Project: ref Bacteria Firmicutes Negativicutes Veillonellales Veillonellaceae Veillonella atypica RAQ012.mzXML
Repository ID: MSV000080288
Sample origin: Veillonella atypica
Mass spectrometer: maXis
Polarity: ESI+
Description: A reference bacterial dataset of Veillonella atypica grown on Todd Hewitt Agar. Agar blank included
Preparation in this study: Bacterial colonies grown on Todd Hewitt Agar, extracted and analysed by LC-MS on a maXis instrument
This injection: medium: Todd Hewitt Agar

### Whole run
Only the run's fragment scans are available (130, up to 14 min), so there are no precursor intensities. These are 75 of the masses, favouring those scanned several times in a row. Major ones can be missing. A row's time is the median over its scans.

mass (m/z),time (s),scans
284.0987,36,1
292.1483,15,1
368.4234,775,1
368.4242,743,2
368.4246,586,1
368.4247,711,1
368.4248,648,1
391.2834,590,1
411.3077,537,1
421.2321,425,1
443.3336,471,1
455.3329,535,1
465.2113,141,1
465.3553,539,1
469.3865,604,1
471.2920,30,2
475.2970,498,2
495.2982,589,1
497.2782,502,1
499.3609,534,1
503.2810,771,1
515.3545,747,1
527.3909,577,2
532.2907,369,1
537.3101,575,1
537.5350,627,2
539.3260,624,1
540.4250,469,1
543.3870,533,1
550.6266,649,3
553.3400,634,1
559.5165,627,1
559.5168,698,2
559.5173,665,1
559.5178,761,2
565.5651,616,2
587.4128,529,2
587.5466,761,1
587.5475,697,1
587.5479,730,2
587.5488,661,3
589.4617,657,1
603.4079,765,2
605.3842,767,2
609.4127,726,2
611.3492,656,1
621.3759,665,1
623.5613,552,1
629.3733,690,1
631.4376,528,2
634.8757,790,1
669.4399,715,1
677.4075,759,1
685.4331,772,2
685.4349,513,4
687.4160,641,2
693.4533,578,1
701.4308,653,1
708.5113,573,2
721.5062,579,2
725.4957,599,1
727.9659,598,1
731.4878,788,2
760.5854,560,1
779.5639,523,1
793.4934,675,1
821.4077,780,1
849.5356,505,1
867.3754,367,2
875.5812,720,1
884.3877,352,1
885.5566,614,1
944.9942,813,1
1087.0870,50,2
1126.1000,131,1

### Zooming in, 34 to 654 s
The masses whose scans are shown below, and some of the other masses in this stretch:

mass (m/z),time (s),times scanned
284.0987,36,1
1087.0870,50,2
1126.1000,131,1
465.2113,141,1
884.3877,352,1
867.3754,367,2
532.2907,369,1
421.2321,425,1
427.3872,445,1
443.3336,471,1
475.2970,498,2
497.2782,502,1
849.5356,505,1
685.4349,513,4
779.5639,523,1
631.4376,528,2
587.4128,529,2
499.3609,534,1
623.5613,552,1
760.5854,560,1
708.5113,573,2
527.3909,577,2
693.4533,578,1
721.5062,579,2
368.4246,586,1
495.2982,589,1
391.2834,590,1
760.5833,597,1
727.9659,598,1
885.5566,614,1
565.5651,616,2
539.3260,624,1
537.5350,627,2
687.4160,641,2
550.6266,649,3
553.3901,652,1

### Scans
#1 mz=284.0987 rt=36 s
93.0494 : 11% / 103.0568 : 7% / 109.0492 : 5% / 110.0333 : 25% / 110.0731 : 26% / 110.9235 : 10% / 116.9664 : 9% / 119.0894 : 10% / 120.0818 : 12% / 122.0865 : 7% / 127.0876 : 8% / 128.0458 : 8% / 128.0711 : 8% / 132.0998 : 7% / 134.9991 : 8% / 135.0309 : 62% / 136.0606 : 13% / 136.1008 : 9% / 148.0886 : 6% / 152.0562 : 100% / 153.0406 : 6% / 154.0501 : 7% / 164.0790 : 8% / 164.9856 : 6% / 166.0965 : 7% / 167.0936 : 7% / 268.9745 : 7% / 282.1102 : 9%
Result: Likely formula C10H13N5O5 ([M+H]+, ion C10H14N5O5+).
Annotated peaks: 167.0936 = C7H11N4O+; 166.0965 = C8H12N3O+; 154.0501 = C7H8NO3+; 153.0406 = C5H5N4O2+; 152.0562 = C5H6N5O+; 135.0309 = C5H3N4O+; 128.0711 = C6H10NO2+; 128.0458 = C4H6N3O2+; 127.0876 = C6H11N2O+; 120.0818 = C8H10N+; 109.0492 = C3H9O4+
Ranked candidates for C10H13N5O5 [M+H]+: CC1(O)C(O)C(O)OC1n1cnc2c(=O)[nH]c(N)nc21: 0.14; Guanosine, Nc1nc2c(ncn2C2OC(CO)C(O)C2O)c(=O)[nH]1: 0.11; Crotonoside, Nc1nc(O)nc2c1ncn2C1OC(CO)C(O)C1O: 0.03; something else: 0.72

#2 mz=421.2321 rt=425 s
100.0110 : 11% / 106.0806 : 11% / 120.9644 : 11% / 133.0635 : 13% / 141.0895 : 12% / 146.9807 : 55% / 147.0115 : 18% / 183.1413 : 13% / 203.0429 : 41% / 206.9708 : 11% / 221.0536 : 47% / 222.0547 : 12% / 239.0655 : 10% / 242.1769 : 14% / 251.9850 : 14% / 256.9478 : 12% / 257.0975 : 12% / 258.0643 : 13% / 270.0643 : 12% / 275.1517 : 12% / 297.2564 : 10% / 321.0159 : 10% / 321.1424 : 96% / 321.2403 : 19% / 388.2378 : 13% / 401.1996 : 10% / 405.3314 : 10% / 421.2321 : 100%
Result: Tentatively Tri(butoxyethyl)phosphate, CCCCOCCOP(=O)(OCCOCCCC)OCCOCCCC (C18H39O7P, [M+Na]+). Class: Organic phosphoric acids and derivatives.
Annotated peaks: 421.2321 = C18H39NaO7P+ precursor; 321.1424 = C12H27NaO6P+; 239.0655 = C6H17NaO6P+; 203.0429 = C6H13NaO4P+; 146.9807 = C2H5NaO4P+
Ranked candidates for C18H39O7P [M+Na]+: Tri(butoxyethyl)phosphate, CCCCOCCOP(=O)(OCCOCCCC)OCCOCCCC: 0.68; something else: 0.32

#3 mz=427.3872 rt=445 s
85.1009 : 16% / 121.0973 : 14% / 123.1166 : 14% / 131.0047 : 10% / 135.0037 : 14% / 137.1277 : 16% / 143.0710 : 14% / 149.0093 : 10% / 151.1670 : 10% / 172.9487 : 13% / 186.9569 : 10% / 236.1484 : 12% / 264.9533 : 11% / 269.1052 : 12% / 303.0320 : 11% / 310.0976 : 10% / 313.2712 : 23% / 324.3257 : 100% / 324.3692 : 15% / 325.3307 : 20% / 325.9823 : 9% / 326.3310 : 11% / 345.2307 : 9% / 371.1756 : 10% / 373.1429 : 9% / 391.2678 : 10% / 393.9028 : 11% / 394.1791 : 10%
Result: Best ion formula, uncertain: C25H51N2O3+.
Annotated peaks: 324.3257 = C21H42NO+; 313.2712 = C19H37O3+; 143.0710 = C7H11O3+; 123.1166 = C9H15+; 121.0973 = C4H13N2O2+; 85.1009 = C6H13+
Ranked candidates for C25H50N2O3 [M+H]+: carboxymethyl-dimethyl-[3-(octadecanoylamino)propyl]azanium, CCCCCCCCCCCCCCCCCC(=O)NCCC[N+](C)(C)CC(=O)[O-]: 0.38; CC(C)CCCCCCCCCCCCCCC(=O)NCCC[N+](C)(C)CC(=O)[O-]: 0.05; something else: 0.57

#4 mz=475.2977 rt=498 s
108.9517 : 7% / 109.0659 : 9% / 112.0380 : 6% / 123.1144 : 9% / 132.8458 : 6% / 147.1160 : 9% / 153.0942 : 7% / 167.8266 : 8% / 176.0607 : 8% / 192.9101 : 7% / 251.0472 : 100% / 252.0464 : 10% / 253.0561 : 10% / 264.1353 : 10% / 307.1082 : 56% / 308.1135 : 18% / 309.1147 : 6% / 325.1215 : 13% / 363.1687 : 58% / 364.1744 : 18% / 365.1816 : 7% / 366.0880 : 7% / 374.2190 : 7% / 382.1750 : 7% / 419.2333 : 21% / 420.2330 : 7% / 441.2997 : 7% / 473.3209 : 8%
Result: Best ion formula, uncertain: C28H44O4P+. Class: Organic phosphoric acids and derivatives.
Annotated peaks: 419.2333 = C24H36O4P+ (C4H8 lost); 363.1687 = C20H28O4P+; 307.1082 = C16H20O4P+; 147.1160 = C11H15+; 109.0659 = C7H9O+
Ranked candidates for C28H43O4P [M+H]+: bis(4-tert-butylphenyl) 2-ethylhexyl phosphate, CCCCC(CC)COP(=O)(Oc1ccc(C(C)(C)C)cc1)Oc1ccc(C(C)(C)C)cc1: 0.19; CC(C)(C)CC(C)(C)c1ccc(OP(=O)(O)Oc2ccc(C(C)(C)CC(C)(C)C)cc2)cc1: 0.18; bis(2,4-ditert-butylphenyl) hydrogen phosphate, CC(C)(C)c1ccc(OP(=O)(O)Oc2ccc(C(C)(C)C)cc2C(C)(C)C)c(C(C)(C)C)c1: 0.07; something else: 0.56

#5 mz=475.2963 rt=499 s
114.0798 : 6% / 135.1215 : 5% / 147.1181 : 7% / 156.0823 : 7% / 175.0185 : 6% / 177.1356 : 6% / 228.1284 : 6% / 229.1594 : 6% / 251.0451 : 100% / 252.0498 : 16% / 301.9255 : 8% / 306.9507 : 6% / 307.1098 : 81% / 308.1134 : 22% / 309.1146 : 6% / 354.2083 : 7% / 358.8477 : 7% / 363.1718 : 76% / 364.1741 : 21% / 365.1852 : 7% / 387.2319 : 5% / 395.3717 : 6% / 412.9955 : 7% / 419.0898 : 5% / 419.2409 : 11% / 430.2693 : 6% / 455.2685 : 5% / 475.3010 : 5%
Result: Tentatively bis(2,4-ditert-butylphenyl) hydrogen phosphate, CC(C)(C)c1ccc(OP(=O)(O)Oc2ccc(C(C)(C)C)cc2C(C)(C)C)c(C(C)(C)C)c1 (C28H43O4P, [M+H]+). Class: Organic phosphoric acids and derivatives.
Annotated peaks: 475.3010 = C28H44O4P+ precursor; 365.1852 = C20H30O4P+; 363.1718 = C20H28O4P+; 307.1098 = C16H20O4P+; 251.0451 = C12H12O4P+; 229.1594 = C16H21O+; 147.1181 = C11H15+
Ranked candidates for C28H43O4P [M+H]+: bis(2,4-ditert-butylphenyl) hydrogen phosphate, CC(C)(C)c1ccc(OP(=O)(O)Oc2ccc(C(C)(C)C)cc2C(C)(C)C)c(C(C)(C)C)c1: 0.66; something else: 0.34

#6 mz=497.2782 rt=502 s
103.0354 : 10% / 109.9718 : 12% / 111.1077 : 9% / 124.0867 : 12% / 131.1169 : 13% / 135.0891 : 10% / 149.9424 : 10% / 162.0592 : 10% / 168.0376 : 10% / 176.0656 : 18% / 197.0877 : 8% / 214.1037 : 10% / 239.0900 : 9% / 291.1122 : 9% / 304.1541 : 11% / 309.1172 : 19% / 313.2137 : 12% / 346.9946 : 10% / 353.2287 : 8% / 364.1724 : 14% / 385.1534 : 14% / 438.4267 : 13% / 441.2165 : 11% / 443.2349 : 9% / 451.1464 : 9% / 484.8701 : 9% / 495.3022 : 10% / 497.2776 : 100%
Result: Elutes with scan 5, and the two masses fit one molecule, C28H43O4P, as [M+H]+ there and [M+Na]+ here. So this ion is probably C28H43NaO4P+.

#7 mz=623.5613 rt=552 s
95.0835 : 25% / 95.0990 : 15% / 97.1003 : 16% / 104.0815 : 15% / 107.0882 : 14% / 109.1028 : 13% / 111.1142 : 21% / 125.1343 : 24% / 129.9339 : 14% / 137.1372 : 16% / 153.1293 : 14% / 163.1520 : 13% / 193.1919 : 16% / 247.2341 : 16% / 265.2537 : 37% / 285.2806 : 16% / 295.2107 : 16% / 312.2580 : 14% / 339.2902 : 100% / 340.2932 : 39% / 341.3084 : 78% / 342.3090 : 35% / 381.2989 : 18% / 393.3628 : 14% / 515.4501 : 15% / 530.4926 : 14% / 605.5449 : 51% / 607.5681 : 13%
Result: Likely formula C39H74O5 ([M+H]+, ion C39H75O5+). Some main peaks are unassigned, so the spectrum may be mixed.

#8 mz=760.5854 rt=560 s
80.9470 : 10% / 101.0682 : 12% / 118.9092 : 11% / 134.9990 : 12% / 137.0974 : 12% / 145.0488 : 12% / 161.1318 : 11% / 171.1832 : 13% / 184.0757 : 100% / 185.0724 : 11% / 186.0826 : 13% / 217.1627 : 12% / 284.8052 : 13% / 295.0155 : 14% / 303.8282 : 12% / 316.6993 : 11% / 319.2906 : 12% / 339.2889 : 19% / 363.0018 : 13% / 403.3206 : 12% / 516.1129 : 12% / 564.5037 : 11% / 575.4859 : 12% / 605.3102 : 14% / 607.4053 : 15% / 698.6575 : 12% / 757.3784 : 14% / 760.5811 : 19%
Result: Likely the lipid PC 34:1 (C42H82NO8P, [M+H]+).

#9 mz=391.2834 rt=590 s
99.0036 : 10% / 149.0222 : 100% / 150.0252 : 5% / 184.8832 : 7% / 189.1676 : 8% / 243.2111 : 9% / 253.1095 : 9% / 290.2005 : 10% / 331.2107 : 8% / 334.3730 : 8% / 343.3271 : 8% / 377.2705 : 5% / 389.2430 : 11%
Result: Best ion formula, uncertain: C24H39O4+. Class: Benzene and substituted derivatives.
Annotated peaks: 377.2705 = C23H37O4+ (CH2 lost); 243.2111 = C18H27+; 149.0222 = C8H5O3+

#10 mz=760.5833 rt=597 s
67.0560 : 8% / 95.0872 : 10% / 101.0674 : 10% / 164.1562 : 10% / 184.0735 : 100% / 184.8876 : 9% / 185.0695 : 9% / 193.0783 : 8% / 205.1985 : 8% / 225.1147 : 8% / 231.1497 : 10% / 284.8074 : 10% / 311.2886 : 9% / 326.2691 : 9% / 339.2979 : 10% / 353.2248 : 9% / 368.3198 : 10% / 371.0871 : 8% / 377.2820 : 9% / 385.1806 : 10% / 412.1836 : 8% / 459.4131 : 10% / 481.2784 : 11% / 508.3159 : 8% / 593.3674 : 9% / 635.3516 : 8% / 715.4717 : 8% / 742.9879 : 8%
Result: Likely the lipid PC 34:1 (C42H82NO8P, [M+H]+).
Annotated peaks: 326.2691 = C19H36NO3+; 184.0735 = C5H15NO4P+

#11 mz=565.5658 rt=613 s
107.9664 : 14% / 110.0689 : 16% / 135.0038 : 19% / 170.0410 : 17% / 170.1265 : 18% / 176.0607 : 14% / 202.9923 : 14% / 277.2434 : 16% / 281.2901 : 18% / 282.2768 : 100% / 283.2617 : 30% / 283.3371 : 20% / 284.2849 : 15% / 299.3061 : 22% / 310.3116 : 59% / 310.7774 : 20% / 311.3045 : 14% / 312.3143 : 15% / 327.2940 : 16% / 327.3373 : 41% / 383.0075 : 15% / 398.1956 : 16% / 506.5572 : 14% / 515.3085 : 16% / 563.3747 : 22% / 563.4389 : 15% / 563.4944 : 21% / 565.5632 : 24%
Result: Best ion formula, uncertain: C36H73N2O2+. The call may need more than this one scan.

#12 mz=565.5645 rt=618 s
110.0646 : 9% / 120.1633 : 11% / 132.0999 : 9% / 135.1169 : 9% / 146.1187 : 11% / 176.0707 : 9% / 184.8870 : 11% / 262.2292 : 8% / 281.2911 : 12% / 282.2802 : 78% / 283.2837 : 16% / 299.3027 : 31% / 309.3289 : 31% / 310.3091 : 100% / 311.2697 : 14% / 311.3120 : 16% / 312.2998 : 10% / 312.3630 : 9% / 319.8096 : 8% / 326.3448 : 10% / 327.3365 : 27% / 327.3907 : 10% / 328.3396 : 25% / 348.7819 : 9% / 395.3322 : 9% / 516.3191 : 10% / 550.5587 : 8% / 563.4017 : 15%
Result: Best ion formula, uncertain: C36H73N2O2+.
Annotated peaks: 327.3365 = C20H43N2O+; 326.3448 = C21H44NO+; 312.3630 = C21H46N+; 311.2697 = C18H35N2O2+; 310.3091 = C20H40NO+; 309.3289 = C20H41N2+; 299.3027 = C18H39N2O+; 282.2802 = C18H36NO+; 146.1187 = C7H16NO2+; 135.1169 = C10H15+
Ranked candidates for C36H72N2O2 [M+H]+: N-[2-(hexadecanoylamino)ethyl]octadecanamide, CCCCCCCCCCCCCCCCCC(=O)NCCNC(=O)CCCCCCCCCCCCCCC: 0.29; N-[4-(hexadecanoylamino)butyl]hexadecanamide, CCCCCCCCCCCCCCCC(=O)NCCCCNC(=O)CCCCCCCCCCCCCCC: 0.08; something else: 0.63

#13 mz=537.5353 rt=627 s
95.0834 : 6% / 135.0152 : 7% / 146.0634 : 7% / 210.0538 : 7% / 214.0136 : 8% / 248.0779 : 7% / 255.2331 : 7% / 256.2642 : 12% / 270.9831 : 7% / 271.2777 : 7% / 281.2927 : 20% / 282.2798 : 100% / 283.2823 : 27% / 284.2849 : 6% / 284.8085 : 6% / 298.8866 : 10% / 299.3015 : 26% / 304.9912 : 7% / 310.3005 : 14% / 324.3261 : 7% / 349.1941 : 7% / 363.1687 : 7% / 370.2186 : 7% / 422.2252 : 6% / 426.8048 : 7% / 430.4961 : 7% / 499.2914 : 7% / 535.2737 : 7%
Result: Best ion formula, uncertain: C34H69N2O2+.
Annotated peaks: 324.3261 = C21H42NO+; 282.2798 = C18H36NO+; 281.2927 = C18H37N2+; 256.2642 = C16H34NO+; 255.2331 = C16H31O2+
Ranked candidates for C34H68N2O2 [M+H]+: N-[2-(hexadecanoylamino)ethyl]hexadecanamide, CCCCCCCCCCCCCCCC(=O)NCCNC(=O)CCCCCCCCCCCCCCC: 0.20; 2-hexyl-N-[2-(2-hexyldecanoylamino)ethyl]decanamide, CCCCCCCCC(CCCCCC)C(=O)NCCNC(=O)C(CCCCCC)CCCCCCCC: 0.03; something else: 0.77

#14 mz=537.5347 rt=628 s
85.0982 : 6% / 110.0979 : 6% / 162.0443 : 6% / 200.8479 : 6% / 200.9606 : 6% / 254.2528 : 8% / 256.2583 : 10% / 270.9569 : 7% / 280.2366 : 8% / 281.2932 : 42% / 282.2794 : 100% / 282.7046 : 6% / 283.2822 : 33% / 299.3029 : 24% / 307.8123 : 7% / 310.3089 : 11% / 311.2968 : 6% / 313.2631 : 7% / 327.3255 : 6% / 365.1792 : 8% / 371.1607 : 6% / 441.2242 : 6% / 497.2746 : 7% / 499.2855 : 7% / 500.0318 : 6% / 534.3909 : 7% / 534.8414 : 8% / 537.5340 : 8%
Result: Best ion formula, uncertain: C34H69N2O2+.
Annotated peaks: 537.5340 = C34H69N2O2+ precursor; 327.3255 = C21H43O2+; 311.2968 = C20H39O2+; 310.3089 = C20H40NO+; 299.3029 = C18H39N2O+; 282.2794 = C18H36NO+; 281.2932 = C18H37N2+; 110.0979 = C7H12N+
Ranked candidates for C34H68N2O2 [M+H]+: N-[2-(hexadecanoylamino)ethyl]hexadecanamide, CCCCCCCCCCCCCCCC(=O)NCCNC(=O)CCCCCCCCCCCCCCC: 0.20; 2-hexyl-N-[2-(2-hexyldecanoylamino)ethyl]decanamide, CCCCCCCCC(CCCCCC)C(=O)NCCNC(=O)C(CCCCCC)CCCCCCCC: 0.03; something else: 0.77

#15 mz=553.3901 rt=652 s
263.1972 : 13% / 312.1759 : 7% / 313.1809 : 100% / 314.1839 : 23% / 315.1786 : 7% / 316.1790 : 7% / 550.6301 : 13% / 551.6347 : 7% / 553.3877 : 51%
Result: Best ion formula, uncertain: C30H58NaO5S+.
Annotated peaks: 553.3877 = C30H58NaO5S+ precursor; 263.1972 = C15H28NaO2+
Ranked candidates for C30H58O5S [M+Na]+: Didodecyl 3,3'-sulphinylbispropionate, CCCCCCCCCCCCOC(=O)CC[S+]([O-])CCC(=O)OCCCCCCCCCCCC: 0.35; something else: 0.65

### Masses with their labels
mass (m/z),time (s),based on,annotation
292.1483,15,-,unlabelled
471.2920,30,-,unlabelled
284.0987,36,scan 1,probably C10H13N5O5 [M+H]+
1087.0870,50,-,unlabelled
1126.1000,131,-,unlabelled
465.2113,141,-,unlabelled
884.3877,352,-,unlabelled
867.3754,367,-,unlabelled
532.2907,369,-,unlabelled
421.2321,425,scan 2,"tentatively Tri(butoxyethyl)phosphate, C18H39O7P [M+Na]+, usually a lab contaminant"
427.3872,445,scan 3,tentatively C25H51N2O3+
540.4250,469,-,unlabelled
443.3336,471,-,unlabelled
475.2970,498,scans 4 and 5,"tentatively bis(2,4-ditert-butylphenyl) hydrogen phosphate, C28H43O4P [M+H]+, usually a lab contaminant"
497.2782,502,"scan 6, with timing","probably [M+Na]+ of the molecule that gives 475.2970 (C28H43O4P), usually a lab contaminant"
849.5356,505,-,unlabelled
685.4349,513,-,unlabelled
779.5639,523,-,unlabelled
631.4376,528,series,"likely a PEG-type polymer or detergent, one of a series 44.026 Da apart in neutral mass"
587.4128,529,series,"likely a PEG-type polymer or detergent, one of a series 44.026 Da apart in neutral mass"
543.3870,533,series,"likely a PEG-type polymer or detergent, one of a series 44.026 Da apart in neutral mass"
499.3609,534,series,"likely a PEG-type polymer or detergent, one of a series 44.026 Da apart in neutral mass"
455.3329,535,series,"likely a PEG-type polymer or detergent, one of a series 44.026 Da apart in neutral mass"
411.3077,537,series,"likely a PEG-type polymer or detergent, one of a series 44.026 Da apart in neutral mass"
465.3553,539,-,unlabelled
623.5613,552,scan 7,probably C39H74O5 [M+H]+ (the spectrum may be mixed)
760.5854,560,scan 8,"likely PC 34:1, C42H82NO8P [M+H]+"
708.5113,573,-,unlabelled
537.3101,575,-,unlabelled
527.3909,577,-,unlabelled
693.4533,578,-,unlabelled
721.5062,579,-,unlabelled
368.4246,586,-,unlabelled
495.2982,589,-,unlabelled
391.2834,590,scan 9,tentatively C24H39O4+
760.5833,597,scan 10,"likely PC 34:1, C42H82NO8P [M+H]+"
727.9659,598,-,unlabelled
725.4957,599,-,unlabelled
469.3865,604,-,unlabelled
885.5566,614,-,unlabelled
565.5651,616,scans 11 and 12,tentatively C36H73N2O2+
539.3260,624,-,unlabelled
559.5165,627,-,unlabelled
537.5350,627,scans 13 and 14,tentatively C34H69N2O2+
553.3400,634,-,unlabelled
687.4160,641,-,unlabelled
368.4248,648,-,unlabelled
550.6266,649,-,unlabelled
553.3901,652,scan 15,tentatively C30H58NaO5S+
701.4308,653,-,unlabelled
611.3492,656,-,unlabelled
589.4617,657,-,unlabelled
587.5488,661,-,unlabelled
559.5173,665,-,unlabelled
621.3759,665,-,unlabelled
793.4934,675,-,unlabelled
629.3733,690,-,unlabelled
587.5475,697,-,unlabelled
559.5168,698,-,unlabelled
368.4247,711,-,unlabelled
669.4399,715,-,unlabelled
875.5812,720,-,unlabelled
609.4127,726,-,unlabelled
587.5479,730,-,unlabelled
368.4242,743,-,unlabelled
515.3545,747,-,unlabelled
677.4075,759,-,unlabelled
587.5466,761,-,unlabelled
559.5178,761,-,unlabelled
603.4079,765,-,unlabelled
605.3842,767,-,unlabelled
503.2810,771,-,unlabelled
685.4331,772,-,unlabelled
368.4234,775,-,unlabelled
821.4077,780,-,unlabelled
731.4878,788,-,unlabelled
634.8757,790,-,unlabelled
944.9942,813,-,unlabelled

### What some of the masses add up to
- At 498 s, 2 masses probably come from one molecule, tentatively bis(2,4-ditert-butylphenyl) hydrogen phosphate (C28H43O4P), usually a lab contaminant: 475.2970 [M+H]+ and 497.2782 [M+Na]+.